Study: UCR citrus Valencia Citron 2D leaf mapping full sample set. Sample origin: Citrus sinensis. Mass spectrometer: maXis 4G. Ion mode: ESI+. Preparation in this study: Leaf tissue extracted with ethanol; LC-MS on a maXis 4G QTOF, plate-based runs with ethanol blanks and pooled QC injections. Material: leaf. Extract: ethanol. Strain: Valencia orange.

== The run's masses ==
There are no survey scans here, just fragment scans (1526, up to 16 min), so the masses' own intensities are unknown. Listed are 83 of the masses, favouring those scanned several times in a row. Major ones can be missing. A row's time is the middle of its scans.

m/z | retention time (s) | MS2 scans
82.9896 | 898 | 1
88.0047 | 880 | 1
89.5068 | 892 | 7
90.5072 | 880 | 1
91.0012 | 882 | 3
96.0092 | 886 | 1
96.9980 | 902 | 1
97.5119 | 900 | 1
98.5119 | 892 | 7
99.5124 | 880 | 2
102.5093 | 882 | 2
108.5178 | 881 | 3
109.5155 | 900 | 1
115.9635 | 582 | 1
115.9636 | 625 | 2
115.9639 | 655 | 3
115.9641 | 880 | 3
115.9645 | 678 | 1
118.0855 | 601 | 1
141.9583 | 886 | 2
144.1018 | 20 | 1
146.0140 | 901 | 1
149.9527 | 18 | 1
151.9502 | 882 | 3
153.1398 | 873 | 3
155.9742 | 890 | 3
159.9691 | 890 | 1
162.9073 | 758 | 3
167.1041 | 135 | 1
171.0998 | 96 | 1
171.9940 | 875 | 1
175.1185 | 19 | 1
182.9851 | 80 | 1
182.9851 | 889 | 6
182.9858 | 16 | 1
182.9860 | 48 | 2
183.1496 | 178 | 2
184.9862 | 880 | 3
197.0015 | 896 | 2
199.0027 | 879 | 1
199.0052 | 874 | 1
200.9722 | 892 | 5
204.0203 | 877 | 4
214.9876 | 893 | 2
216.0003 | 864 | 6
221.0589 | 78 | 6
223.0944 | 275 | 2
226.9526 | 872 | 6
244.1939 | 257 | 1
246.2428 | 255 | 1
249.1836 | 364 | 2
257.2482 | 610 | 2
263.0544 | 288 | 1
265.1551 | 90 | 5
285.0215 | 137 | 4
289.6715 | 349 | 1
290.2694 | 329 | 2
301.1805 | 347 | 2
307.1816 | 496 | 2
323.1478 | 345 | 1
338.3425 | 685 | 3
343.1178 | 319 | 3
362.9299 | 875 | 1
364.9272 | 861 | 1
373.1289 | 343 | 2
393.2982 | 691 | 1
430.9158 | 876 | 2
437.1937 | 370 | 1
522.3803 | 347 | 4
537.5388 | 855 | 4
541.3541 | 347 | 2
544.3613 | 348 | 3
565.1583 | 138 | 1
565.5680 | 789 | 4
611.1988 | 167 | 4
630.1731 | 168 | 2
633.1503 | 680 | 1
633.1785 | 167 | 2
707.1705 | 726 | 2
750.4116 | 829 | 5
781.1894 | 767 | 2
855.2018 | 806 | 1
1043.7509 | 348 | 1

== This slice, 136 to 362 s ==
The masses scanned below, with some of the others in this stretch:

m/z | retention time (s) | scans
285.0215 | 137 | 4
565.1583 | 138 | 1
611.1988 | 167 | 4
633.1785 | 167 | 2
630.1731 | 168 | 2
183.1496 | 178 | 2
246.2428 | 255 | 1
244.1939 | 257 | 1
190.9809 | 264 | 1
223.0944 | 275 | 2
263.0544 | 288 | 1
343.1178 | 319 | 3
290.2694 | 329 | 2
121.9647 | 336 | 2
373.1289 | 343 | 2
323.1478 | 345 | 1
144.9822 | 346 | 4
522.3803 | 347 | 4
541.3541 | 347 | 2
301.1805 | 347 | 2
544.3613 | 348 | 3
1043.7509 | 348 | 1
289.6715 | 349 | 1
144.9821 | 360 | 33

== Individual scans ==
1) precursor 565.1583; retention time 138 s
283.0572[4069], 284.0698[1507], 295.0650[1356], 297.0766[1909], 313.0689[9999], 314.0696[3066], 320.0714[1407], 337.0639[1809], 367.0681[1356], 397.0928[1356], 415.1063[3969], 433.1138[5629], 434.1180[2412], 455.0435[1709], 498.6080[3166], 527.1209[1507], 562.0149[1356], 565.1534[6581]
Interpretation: Likely formula C26H28O14 ([M+H]+, ion C26H29O14+).
Peaks:
  m/z 283.0572 C16H11O5+
  m/z 295.0650 C10H15O10+
  m/z 297.0766 C17H13O5+
  m/z 313.0689 C17H13O6+
  m/z 397.0928 C21H17O8+
  m/z 415.1063 C14H23O14+
  m/z 433.1138 C21H21O10+
  m/z 455.0435 C18H15O14+
  m/z 565.1534 C26H29O14+ precursor

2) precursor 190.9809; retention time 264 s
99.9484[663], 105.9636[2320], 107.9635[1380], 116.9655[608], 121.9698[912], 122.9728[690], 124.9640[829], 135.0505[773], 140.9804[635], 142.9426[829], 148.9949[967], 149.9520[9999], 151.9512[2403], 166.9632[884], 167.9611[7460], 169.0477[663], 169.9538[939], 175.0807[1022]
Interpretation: Likely inorganic or metal-containing ion.

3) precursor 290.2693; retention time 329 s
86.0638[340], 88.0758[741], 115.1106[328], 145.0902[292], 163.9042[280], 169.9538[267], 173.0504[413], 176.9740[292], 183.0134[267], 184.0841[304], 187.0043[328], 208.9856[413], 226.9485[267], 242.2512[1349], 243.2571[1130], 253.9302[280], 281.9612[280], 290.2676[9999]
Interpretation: Best ion formula, uncertain: C16H36NO3+.

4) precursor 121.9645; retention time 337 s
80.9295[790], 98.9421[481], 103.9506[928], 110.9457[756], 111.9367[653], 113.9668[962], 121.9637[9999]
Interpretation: Likely inorganic or metal-containing ion. A better scan would help confirm this.

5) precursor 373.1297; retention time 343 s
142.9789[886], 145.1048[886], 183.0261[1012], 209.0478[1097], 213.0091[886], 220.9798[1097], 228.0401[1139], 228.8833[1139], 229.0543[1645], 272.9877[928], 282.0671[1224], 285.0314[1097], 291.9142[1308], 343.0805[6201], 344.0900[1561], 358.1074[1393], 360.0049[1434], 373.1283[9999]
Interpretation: [M+H]+ of C20H20O7; a weak lead is Tangeritin, COc1ccc(-c2cc(=O)c3c(OC)c(OC)c(OC)c(OC)c3o2)cc1 or something close to it.

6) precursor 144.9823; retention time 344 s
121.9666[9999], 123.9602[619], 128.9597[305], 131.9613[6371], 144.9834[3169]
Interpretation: Likely inorganic or metal-containing ion.

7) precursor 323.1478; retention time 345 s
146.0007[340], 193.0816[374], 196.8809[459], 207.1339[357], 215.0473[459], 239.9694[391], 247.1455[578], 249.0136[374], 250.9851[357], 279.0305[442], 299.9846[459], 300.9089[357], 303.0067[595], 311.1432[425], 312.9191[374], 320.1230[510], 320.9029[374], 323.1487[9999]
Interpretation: Best ion formula, uncertain: C15H24NaO6+. Another ion of the same compound would help confirm this.

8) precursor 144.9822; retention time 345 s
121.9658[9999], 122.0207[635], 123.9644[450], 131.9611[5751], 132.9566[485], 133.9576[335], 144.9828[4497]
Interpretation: Likely inorganic or metal-containing ion.

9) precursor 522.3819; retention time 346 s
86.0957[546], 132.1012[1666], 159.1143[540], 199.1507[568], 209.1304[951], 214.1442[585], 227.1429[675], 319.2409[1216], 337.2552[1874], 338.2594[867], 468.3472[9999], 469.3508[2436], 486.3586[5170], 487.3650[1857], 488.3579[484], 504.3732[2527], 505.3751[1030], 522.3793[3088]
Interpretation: Likely Leucocholic acid, CC(C)CC(NC(=O)CCC(C)C1CCC2C3C(O)CC4CC(O)CCC4(C)C3CC(O)C12C)C(=O)O or a close isomer (C30H51NO6, [M+H]+). Likely class: Steroids and steroid derivatives.
Peaks:
  m/z 86.0957 C5H12N+
  m/z 132.1012 C6H14NO2+
  m/z 209.1304 C16H17+
  m/z 214.1442 C11H20NO3+
  m/z 227.1429 C16H19O+
  m/z 337.2552 C17H37O6+
  m/z 468.3472 C30H46NO3+
  m/z 486.3586 C30H48NO4+
  m/z 522.3793 C30H52NO6+ precursor
Ranked candidates for C30H51NO6 [M+H]+:
  Leucocholic acid, CC(C)CC(NC(=O)CCC(C)C1CCC2C3C(O)CC4CC(O)CCC4(C)C3CC(O)C12C)C(=O)O 32%
  Ile-CA, CCC(C)C(NC(=O)CCC(C)C1CCC2C3C(O)CC4CC(O)CCC4(C)C3CC(O)C12C)C(=O)O 9%
  CC(CCC(=O)NCCCCCC(=O)O)C1CCC2C3C(O)CC4CC(O)CCC4(C)C3CC(O)C12C 7%
  none of these 52%

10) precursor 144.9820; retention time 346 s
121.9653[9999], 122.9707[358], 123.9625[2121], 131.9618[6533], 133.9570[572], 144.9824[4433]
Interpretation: Likely inorganic or metal-containing ion.

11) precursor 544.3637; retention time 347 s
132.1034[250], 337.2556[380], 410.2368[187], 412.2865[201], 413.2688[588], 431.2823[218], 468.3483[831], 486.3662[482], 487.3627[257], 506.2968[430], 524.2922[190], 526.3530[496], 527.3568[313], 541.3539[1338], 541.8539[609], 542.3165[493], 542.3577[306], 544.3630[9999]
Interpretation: Comes out with scan 9, and the two masses fit one molecule, C30H51NO6, as [M+H]+ there and [M+Na]+ here. The ion is then C30H51NNaO6+.

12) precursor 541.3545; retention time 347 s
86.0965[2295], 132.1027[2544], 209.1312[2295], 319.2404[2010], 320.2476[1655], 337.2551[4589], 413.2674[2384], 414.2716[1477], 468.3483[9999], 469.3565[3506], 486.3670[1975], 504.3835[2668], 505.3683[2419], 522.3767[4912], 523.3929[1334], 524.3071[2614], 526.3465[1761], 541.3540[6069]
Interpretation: No confident formula. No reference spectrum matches.

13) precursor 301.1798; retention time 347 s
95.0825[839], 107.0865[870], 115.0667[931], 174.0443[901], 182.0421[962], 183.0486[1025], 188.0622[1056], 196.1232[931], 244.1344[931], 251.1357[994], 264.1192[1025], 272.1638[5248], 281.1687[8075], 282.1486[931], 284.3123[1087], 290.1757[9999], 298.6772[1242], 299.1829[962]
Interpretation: No confident formula. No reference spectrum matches.

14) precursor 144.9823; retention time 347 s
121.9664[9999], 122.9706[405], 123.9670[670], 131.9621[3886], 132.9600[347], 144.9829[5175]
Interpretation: Likely inorganic or metal-containing ion.

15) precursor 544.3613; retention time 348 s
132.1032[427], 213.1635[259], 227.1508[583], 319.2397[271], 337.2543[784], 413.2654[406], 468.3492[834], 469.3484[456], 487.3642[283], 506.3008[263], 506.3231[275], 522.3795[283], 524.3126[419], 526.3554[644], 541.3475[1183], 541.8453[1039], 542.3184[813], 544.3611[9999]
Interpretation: Comes out with scan 9, and the two masses fit one molecule, C30H51NO6, as [M+H]+ there and [M+Na]+ here. So this ion is probably C30H51NNaO6+.

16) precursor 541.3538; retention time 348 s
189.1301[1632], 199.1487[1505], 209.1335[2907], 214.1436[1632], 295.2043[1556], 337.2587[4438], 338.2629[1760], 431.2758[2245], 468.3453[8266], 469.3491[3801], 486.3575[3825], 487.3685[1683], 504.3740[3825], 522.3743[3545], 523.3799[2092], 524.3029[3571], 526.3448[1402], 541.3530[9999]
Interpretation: No confident formula. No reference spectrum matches.

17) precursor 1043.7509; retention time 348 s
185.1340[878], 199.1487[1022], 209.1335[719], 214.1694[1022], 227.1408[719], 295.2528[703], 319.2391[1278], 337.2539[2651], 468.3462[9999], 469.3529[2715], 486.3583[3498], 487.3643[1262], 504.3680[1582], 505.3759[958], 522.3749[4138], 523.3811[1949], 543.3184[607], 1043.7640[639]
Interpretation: Comes out with scan 9, and the two masses fit one molecule, C30H51NO6, as [M+H]+ there and [2M+H]+ here. The ion is then C60H103N2O12+.
Peaks:
  m/z 199.1487 C15H19+
  m/z 209.1335 C16H17+
  m/z 227.1408 C16H19O+
  m/z 337.2539 C24H33O+
  m/z 468.3462 C30H46NO3+
  m/z 486.3583 C30H48NO4+
  m/z 504.3680 C30H50NO5+
Ranked candidates for C30H51NO6 [2M+H]+:
  Ile-CA, CCC(C)C(NC(=O)CCC(C)C1CCC2C3C(O)CC4CC(O)CCC4(C)C3CC(O)C12C)C(=O)O 25%
  Leucocholic acid, CC(C)CC(NC(=O)CCC(C)C1CCC2C3C(O)CC4CC(O)CCC4(C)C3CC(O)C12C)C(=O)O 8%
  CC(C)CC(NC(=O)CCC(C)C1CCC2C3C(O)C(O)C4CC(O)CCC4(C)C3CCC12C)C(=O)O (in silico) 4%
  none of these 63%

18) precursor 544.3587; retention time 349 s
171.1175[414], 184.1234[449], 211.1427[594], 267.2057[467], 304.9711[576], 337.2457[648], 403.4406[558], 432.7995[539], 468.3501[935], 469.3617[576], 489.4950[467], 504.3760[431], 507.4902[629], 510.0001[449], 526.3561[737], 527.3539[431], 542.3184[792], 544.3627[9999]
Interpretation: Appears at about the same time as scan 9, and together they fit one molecule, C30H51NO6, as [M+H]+ there and [M+Na]+ here. That would make the ion C30H51NNaO6+.

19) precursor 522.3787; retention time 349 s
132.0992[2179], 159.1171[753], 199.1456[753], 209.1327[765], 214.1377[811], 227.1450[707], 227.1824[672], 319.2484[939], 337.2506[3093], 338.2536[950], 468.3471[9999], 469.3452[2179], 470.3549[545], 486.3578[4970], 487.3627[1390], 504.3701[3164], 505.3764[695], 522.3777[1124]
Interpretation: The ion is C30H52NO6+. Likely class: Steroids and steroid derivatives.
Peaks:
  m/z 159.1171 C12H15+
  m/z 209.1327 C16H17+
  m/z 319.2484 C17H35O5+
  m/z 468.3471 C30H46NO3+
  m/z 486.3578 C30H48NO4+
  m/z 504.3701 C30H50NO5+
  m/z 522.3777 C30H52NO6+ precursor

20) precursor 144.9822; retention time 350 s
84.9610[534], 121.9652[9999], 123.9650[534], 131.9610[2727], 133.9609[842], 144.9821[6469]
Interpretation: Likely inorganic or metal-containing ion.

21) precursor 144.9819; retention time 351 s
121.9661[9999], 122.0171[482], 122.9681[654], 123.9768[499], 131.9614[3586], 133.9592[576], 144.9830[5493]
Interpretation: Likely inorganic or metal-containing ion.

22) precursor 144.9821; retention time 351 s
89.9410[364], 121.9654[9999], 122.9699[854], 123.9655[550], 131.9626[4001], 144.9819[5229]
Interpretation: Likely inorganic or metal-containing ion.

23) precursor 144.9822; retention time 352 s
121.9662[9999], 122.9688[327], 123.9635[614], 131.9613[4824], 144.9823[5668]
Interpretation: Likely inorganic or metal-containing ion.

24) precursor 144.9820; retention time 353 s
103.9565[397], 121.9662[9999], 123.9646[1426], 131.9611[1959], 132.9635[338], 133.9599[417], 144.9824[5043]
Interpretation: Likely inorganic or metal-containing ion.

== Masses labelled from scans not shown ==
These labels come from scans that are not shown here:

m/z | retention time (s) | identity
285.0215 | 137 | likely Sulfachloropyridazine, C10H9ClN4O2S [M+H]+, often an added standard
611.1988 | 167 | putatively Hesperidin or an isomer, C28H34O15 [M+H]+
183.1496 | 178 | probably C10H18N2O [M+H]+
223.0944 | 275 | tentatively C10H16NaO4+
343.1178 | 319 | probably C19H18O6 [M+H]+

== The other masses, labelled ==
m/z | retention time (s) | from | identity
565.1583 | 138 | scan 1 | probably C26H28O14 [M+H]+
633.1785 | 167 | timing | probably [M+Na]+ of the molecule that gives 611.1988 (putatively Hesperidin or an isomer)
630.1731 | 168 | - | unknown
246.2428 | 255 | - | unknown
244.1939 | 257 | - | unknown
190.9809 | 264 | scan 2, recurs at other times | probably an inorganic or metal-containing ion (perhaps background, or a peak's tail)
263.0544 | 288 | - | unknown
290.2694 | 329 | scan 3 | tentatively C16H36NO3+
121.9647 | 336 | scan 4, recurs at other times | probably an inorganic or metal-containing ion (perhaps background, or a peak's tail)
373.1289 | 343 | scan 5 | tentatively Tangeritin or an isomer, C20H20O7 [M+H]+
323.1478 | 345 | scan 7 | tentatively C15H24NaO6+
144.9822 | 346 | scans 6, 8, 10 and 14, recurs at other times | probably an inorganic or metal-containing ion (perhaps background, or a peak's tail)
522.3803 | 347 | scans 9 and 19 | likely Leucocholic acid or an isomer, C30H51NO6 [M+H]+
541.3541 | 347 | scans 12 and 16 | unknown
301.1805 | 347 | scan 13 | unknown
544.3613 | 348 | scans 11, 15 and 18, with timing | probably [M+Na]+ of the molecule that gives 522.3803 (likely Leucocholic acid or an isomer)
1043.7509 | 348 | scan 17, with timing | probably [2M+H]+ of the molecule that gives 522.3803 (likely Leucocholic acid or an isomer)
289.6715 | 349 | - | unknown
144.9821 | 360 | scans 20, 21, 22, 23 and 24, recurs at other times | probably an inorganic or metal-containing ion (perhaps background, or a peak's tail)

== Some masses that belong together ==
- At 167 s, 2 masses probably come from one molecule, putatively Hesperidin or an isomer (C28H34O15): 611.1988 [M+H]+ and 633.1785 [M+Na]+.
- At 347 s, 3 masses probably come from one molecule, likely Leucocholic acid or an isomer (C30H51NO6): 522.3803 [M+H]+, 544.3613 [M+Na]+ and 1043.7509 [2M+H]+.